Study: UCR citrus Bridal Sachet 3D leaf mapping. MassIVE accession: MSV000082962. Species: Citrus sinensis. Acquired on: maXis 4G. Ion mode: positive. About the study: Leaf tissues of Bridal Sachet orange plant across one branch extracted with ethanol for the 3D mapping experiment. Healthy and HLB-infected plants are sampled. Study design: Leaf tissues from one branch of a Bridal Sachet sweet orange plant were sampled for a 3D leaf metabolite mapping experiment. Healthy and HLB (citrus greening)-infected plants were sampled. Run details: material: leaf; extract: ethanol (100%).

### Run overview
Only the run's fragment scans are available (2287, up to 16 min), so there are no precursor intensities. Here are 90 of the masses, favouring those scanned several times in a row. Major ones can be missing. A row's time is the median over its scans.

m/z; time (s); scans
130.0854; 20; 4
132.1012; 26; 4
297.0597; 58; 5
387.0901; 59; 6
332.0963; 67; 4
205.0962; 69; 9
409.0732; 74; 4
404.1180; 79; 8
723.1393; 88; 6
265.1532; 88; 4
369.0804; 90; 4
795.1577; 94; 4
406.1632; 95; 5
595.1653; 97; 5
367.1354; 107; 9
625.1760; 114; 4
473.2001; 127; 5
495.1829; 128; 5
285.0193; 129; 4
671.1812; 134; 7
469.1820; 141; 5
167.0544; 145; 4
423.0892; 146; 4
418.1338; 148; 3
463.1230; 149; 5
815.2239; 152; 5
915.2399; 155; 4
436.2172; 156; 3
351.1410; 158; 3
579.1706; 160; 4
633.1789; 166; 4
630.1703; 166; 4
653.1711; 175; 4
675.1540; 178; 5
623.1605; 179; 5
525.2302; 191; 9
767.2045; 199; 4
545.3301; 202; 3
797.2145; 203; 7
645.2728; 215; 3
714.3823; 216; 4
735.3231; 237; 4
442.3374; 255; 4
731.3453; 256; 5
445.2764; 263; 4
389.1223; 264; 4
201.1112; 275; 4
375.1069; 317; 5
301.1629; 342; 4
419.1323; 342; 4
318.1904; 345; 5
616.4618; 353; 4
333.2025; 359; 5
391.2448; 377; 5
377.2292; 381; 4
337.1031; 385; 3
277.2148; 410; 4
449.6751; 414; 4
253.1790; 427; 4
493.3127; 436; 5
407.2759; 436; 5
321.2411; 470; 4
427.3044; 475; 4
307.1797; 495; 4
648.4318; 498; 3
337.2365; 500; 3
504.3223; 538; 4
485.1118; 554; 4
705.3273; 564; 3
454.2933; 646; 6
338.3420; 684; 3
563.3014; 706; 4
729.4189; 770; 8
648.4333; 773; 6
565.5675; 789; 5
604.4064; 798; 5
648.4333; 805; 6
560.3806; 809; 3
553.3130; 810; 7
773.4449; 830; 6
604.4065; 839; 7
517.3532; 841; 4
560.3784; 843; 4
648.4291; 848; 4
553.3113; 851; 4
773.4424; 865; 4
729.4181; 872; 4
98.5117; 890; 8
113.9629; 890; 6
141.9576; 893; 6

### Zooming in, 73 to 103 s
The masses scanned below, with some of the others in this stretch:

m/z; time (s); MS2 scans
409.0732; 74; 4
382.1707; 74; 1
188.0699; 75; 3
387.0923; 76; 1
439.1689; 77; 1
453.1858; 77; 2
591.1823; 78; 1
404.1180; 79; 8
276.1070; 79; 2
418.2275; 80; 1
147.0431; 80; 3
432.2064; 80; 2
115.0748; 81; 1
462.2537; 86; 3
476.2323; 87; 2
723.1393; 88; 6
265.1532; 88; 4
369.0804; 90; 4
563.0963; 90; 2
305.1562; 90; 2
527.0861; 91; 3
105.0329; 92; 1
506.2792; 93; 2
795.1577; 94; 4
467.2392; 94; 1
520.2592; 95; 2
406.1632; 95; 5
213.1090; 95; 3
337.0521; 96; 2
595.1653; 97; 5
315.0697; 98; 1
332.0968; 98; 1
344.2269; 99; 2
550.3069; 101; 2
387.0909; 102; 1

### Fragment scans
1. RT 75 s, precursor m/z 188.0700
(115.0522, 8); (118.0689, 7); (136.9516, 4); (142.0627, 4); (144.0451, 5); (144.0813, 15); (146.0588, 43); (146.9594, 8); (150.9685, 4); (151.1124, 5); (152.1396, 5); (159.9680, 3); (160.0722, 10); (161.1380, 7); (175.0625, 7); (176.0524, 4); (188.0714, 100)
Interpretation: Ion formula C11H10NO2+; adduct and structure open. (p = 0.99).
Peak formulas, by exact mass: m/z 144.0451 C9H6NO+ loss of C2H4O; m/z 144.0813 C10H10N+ loss of CO2; m/z 146.0588 C9H8NO+ loss of C2H2O; m/z 188.0714 C11H10NO2+ precursor

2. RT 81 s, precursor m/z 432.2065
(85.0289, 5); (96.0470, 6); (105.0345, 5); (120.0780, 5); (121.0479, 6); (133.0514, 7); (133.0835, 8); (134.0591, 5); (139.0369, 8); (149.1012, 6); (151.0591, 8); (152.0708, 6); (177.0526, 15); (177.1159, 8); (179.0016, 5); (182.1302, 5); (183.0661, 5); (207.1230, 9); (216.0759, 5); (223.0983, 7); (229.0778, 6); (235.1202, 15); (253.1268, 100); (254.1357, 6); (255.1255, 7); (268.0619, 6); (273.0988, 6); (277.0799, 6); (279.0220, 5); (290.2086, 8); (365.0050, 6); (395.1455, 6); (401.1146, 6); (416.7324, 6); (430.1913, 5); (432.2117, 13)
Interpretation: Ion C16H34NO12+, likely [M+NH4]+ of C16H30O12; structure open. This scan alone may not settle the call. (p = 0.83).
Peak formulas, by exact mass: m/z 85.0289 C4H5O2+; m/z 105.0345 C7H5O+; m/z 121.0479 C4H9O4+; m/z 139.0369 C7H7O3+; m/z 151.0591 C5H11O5+; m/z 152.0708 C8H10NO2+; m/z 177.0526 C10H9O3+; m/z 183.0661 C9H11O4+; m/z 207.1230 C9H19O5+; m/z 253.1268 C10H21O7+

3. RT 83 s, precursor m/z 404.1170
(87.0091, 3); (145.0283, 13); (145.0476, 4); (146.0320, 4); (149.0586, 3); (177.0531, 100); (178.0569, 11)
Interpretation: Likely O-Feruloylgalactaric acid, COc1cc(C=CC(=O)OC(C(=O)O)C(O)C(O)C(O)C(=O)O)ccc1O (C16H18O11, [M+NH4]+). (p = 0.78).
Peak formulas, by exact mass: m/z 145.0283 C9H5O2+; m/z 177.0531 C10H9O3+ feruloyl acylium
Ranked candidates for C16H18O11 [M+NH4]+: O-Feruloylgalactaric acid, COc1cc(C=CC(=O)OC(C(=O)O)C(O)C(O)C(O)C(=O)O)ccc1O: 78%; not listed: 22%

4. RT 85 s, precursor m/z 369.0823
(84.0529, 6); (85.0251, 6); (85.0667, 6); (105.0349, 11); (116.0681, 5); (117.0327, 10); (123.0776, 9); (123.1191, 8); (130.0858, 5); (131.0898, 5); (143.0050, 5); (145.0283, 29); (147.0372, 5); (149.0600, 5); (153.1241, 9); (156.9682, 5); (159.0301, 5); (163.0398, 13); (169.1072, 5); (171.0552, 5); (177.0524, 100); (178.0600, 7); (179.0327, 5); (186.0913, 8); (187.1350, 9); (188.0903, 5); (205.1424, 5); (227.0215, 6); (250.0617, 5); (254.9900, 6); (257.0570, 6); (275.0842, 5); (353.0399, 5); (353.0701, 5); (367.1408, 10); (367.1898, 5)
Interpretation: Tentative composition C16H17O10+. This scan alone may not settle the call. (p = 0.80).
Peak formulas, by exact mass: m/z 117.0327 C8H5O+; m/z 145.0283 C9H5O2+; m/z 149.0600 C9H9O2+; m/z 163.0398 C9H7O3+; m/z 177.0524 C10H9O3+; m/z 179.0327 C9H7O4+

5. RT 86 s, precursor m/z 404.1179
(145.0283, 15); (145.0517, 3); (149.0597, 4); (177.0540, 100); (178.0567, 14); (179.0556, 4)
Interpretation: Likely O-Feruloylgalactaric acid, COc1cc(C=CC(=O)OC(C(=O)O)C(O)C(O)C(O)C(=O)O)ccc1O (C16H18O11, [M+NH4]+). (p = 0.79).
Peak formulas, by exact mass: m/z 145.0283 C9H5O2+; m/z 177.0540 C10H9O3+ feruloyl acylium
Ranked candidates for C16H18O11 [M+NH4]+: O-Feruloylgalactaric acid, COc1cc(C=CC(=O)OC(C(=O)O)C(O)C(O)C(O)C(=O)O)ccc1O: 79%; not listed: 21%

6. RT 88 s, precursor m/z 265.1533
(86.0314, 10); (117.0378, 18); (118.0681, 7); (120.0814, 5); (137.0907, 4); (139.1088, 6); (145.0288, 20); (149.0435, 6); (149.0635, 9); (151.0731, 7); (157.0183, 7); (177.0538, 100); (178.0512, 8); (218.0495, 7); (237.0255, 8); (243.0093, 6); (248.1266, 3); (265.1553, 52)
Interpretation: Likely Feruloylputrescine, COc1cc(C=CC(=O)NCCCCN)ccc1O (C14H20N2O3, [M+H]+). This scan alone may not settle the call. (p = 0.72).
Peak formulas, by exact mass: m/z 120.0814 C8H10N+; m/z 145.0288 C9H5O2+; m/z 177.0538 C10H9O3+ feruloyl acylium; m/z 265.1553 C14H21N2O3+ precursor
Ranked candidates for C14H20N2O3 [M+H]+: Feruloylputrescine, COc1cc(C=CC(=O)NCCCCN)ccc1O: 72%; COc1ccc(C=CC(=O)NCCCCN)cc1O: 6%; not listed: 22%

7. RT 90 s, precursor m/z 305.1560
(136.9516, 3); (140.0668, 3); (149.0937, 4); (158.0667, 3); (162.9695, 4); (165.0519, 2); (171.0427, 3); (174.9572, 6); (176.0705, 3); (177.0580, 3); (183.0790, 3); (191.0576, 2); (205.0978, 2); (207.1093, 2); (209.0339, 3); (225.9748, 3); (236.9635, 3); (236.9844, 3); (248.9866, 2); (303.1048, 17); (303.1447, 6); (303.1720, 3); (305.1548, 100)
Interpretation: Ion formula C12H26NaO7+; adduct and structure open. This ion alone may not settle the call.

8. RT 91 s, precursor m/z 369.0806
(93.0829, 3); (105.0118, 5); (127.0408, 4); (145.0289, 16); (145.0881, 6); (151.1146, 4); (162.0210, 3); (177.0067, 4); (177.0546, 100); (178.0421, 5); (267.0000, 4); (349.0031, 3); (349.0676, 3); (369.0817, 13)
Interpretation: Tentative composition C16H17O10+. (p = 0.53).
Peak formulas, by exact mass: m/z 145.0289 C9H5O2+; m/z 177.0546 C10H9O3+; m/z 369.0817 C16H17O10+ precursor
Ranked candidates for C16H16O10 [M+H]+: COc1cc(C=CC(=O)OC(=O)CC(O)(CC(=O)O)C(=O)O)ccc1O: 10%; not listed: 90%

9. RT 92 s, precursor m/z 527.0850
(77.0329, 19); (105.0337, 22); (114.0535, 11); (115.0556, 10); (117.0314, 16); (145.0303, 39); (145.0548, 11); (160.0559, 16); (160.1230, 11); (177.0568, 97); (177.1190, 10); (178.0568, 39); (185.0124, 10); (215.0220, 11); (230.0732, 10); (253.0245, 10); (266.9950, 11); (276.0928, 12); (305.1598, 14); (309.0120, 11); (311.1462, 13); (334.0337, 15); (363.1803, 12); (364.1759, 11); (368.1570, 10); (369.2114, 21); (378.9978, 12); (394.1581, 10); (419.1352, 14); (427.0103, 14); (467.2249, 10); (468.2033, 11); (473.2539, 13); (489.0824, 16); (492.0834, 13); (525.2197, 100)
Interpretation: Tentative composition C22H23O13S+.

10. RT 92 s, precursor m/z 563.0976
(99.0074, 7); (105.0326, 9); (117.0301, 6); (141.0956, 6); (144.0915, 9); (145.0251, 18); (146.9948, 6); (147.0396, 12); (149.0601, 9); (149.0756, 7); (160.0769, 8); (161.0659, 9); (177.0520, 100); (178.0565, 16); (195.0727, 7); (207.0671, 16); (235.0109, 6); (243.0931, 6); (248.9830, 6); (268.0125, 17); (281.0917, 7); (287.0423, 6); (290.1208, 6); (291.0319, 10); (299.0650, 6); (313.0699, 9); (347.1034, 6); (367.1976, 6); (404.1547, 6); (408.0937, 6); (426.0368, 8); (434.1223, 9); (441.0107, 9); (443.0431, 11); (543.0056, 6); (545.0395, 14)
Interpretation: Small ions: 99.0074 C4H3O3+. No formula scored well. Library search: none.

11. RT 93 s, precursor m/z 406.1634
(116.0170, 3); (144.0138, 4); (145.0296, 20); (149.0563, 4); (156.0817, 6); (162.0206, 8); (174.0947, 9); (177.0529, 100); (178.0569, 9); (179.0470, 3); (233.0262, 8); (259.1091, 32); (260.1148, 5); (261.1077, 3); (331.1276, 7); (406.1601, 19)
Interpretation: Ion formula C24H24NO5+; adduct and structure open. This scan alone may not settle the call. (p = 0.91).
Peak formulas, by exact mass: m/z 156.0817 C11H10N+; m/z 177.0529 C10H9O3+; m/z 259.1091 C19H15O+; m/z 406.1601 C24H24NO5+ precursor

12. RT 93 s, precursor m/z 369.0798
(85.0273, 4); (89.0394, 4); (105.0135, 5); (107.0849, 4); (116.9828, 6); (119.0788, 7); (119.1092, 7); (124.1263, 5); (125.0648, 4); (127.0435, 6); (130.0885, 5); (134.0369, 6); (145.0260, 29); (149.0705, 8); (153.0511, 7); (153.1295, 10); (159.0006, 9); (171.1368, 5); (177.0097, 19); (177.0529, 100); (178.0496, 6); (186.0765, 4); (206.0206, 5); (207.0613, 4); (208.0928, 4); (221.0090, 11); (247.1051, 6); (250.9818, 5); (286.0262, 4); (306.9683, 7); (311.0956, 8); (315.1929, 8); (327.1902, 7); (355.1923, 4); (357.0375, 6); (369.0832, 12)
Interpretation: Ion C16H17O10+, likely [M+H]+ of C16H16O10; structure open. This scan alone may not settle the call. (p = 0.75).
Peak formulas, by exact mass: m/z 85.0273 C4H5O2+; m/z 116.9828 C3HO5+; m/z 177.0529 C10H9O3+; m/z 369.0832 C16H17O10+ precursor

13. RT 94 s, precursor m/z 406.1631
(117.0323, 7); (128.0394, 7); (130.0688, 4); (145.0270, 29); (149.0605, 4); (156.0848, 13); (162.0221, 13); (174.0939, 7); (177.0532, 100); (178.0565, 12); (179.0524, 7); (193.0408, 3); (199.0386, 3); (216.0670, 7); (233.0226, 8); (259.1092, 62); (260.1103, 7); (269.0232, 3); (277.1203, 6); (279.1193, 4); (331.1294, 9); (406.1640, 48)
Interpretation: Ion formula C24H24NO5+; adduct and structure open. This scan alone may not settle the call. (p = 0.90).
Peak formulas, by exact mass: m/z 117.0323 C8H5O+; m/z 145.0270 C9H5O2+; m/z 177.0532 C10H9O3+; m/z 259.1092 C19H15O+; m/z 277.1203 C19H17O2+; m/z 331.1294 C22H19O3+ loss of C2H5NO2; m/z 406.1640 C24H24NO5+ precursor

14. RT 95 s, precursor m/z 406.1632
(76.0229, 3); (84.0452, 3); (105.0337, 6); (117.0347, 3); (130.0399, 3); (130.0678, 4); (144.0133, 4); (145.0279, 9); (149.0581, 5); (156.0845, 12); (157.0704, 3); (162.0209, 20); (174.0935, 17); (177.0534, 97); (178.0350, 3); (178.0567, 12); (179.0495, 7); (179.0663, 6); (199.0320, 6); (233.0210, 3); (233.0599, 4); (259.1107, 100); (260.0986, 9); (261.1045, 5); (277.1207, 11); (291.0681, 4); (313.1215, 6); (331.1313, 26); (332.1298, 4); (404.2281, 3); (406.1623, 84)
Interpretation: Tentative composition C24H24NO5+. This scan alone may not settle the call. (p = 0.90).
Peak formulas, by exact mass: m/z 105.0337 C7H5O+; m/z 145.0279 C9H5O2+; m/z 149.0581 C9H9O2+; m/z 177.0534 C10H9O3+; m/z 179.0495 C13H7O+; m/z 233.0599 C16H9O2+; m/z 259.1107 C19H15O+; m/z 277.1207 C19H17O2+; m/z 313.1215 C22H17O2+ loss of C2H7NO3; m/z 331.1313 C22H19O3+ loss of C2H5NO2; m/z 406.1623 C24H24NO5+ precursor

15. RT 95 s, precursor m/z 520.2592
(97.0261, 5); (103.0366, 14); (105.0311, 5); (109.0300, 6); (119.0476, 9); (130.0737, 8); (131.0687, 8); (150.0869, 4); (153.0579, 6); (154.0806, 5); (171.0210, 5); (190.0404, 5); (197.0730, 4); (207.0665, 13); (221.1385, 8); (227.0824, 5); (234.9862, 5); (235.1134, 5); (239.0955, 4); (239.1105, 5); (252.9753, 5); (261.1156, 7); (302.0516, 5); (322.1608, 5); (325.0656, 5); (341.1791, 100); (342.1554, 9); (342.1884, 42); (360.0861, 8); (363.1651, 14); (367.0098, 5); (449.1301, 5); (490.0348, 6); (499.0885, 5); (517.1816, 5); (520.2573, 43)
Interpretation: Tentative composition C20H42NO14+. This scan alone may not settle the call. (p = 0.73).
Peak formulas, by exact mass: m/z 119.0476 C8H7O+; m/z 131.0687 C6H11O3+; m/z 221.1385 C10H21O5+; m/z 239.1105 C9H19O7+; m/z 341.1791 C14H29O9+; m/z 342.1884 C17H28NO6+; m/z 520.2573 C20H42NO14+ precursor

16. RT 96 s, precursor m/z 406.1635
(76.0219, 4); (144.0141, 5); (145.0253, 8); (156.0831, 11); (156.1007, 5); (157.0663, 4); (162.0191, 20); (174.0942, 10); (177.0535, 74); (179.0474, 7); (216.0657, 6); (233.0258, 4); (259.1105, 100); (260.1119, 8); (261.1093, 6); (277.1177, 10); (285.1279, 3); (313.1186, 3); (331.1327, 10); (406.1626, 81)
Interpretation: Tentative composition C24H24NO5+. This scan alone may not settle the call. (p = 0.82).
Peak formulas, by exact mass: m/z 156.1007 C8H14NO2+; m/z 177.0535 C10H9O3+; m/z 179.0474 C13H7O+; m/z 216.0657 C12H10NO3+; m/z 259.1105 C19H15O+; m/z 261.1093 C15H17O4+; m/z 331.1327 C22H19O3+ loss of C2H5NO2; m/z 406.1626 C24H24NO5+ precursor

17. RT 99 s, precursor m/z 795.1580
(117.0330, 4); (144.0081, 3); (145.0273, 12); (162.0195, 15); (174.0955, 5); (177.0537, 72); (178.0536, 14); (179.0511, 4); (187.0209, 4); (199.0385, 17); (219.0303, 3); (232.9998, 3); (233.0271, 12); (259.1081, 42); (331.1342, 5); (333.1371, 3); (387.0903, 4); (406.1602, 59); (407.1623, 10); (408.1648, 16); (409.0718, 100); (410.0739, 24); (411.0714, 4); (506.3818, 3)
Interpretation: Likely O-Feruloylgalactaric acid, COc1cc(C=CC(=O)OC(C(=O)O)C(O)C(O)C(O)C(=O)O)ccc1O (C16H18O11, [2M+Na]+). This ion alone may not settle the call. (p = 0.79).
Peak formulas, by exact mass: m/z 117.0330 C8H5O+; m/z 145.0273 C9H5O2+; m/z 177.0537 C10H9O3+ feruloyl acylium; m/z 199.0385 C12H7O3+; m/z 259.1081 C17H16NaO+

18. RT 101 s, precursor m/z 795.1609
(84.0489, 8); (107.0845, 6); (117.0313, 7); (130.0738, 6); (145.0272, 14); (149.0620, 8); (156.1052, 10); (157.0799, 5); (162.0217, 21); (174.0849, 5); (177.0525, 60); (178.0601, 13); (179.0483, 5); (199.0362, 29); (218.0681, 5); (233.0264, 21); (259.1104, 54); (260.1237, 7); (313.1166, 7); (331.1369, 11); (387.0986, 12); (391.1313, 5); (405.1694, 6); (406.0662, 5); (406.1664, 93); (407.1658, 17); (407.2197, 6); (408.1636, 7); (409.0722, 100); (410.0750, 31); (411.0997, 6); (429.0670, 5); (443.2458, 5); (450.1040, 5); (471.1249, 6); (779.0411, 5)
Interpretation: Tentatively O-Feruloylgalactaric acid, COc1cc(C=CC(=O)OC(C(=O)O)C(O)C(O)C(O)C(=O)O)ccc1O (C16H18O11, [2M+Na]+). This ion alone may not settle the call. (p = 0.63).
Peak formulas, by exact mass: m/z 107.0845 C8H11+; m/z 117.0313 C6H6NaO+; m/z 145.0272 C9H5O2+; m/z 179.0483 C13H7O+; m/z 199.0362 C10H8NaO3+; m/z 313.1166 C20H18NaO2+

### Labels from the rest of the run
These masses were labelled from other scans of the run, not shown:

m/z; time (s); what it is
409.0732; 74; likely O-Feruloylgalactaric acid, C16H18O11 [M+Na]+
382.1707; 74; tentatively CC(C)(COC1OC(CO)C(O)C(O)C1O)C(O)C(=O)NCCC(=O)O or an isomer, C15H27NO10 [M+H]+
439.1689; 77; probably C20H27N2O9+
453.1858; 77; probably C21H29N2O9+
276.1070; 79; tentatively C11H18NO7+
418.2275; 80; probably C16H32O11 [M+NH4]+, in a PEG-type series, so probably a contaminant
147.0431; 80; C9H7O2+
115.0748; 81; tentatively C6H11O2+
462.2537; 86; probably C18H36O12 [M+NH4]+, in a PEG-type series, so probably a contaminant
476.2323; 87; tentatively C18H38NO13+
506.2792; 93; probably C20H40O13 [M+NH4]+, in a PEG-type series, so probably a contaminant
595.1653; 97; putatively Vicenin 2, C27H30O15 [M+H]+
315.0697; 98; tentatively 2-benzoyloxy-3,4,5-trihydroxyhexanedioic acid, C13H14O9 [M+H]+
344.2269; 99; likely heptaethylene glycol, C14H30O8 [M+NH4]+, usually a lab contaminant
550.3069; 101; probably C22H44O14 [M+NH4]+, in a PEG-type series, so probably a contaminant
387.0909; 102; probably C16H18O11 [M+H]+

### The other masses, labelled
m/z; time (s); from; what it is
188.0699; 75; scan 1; C11H10NO2+
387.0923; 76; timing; probably [M+H]+ of the molecule that gives 404.1180 (likely O-Feruloylgalactaric acid)
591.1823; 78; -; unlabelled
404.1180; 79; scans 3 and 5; likely O-Feruloylgalactaric acid, C16H18O11 [M+NH4]+
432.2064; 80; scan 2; probably C16H30O12 [M+NH4]+
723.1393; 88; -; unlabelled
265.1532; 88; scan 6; likely Feruloylputrescine, C14H20N2O3 [M+H]+
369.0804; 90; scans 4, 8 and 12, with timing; probably [M+H-H2O]+ of the molecule that gives 795.1577 (likely O-Feruloylgalactaric acid)
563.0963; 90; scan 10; unlabelled
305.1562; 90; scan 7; probably C12H26NaO7+
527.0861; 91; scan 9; tentatively C22H23O13S+
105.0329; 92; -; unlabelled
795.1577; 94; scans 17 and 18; likely O-Feruloylgalactaric acid, C16H18O11 [2M+Na]+
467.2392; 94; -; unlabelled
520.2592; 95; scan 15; tentatively C20H42NO14+
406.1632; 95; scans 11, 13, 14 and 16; probably C24H24NO5+
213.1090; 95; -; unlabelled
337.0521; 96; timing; probably [M+Na]+ of the molecule that gives 315.0697 (C13H14O9)
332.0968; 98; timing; probably [M+NH4]+ of the molecule that gives 315.0697 (C13H14O9)

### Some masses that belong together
- At 79 s, 2 masses probably come from one molecule, likely O-Feruloylgalactaric acid (C16H18O11): 404.1180 [M+NH4]+ and 387.0923 [M+H]+.
- At 94 s, 2 masses probably come from one molecule, likely O-Feruloylgalactaric acid (C16H18O11): 795.1577 [2M+Na]+ and 369.0804 [M+H-H2O]+.
- At 98 s, 3 masses probably come from one molecule, tentatively 2-benzoyloxy-3,4,5-trihydroxyhexanedioic acid (C13H14O9): 315.0697 [M+H]+, 337.0521 [M+Na]+ and 332.0968 [M+NH4]+.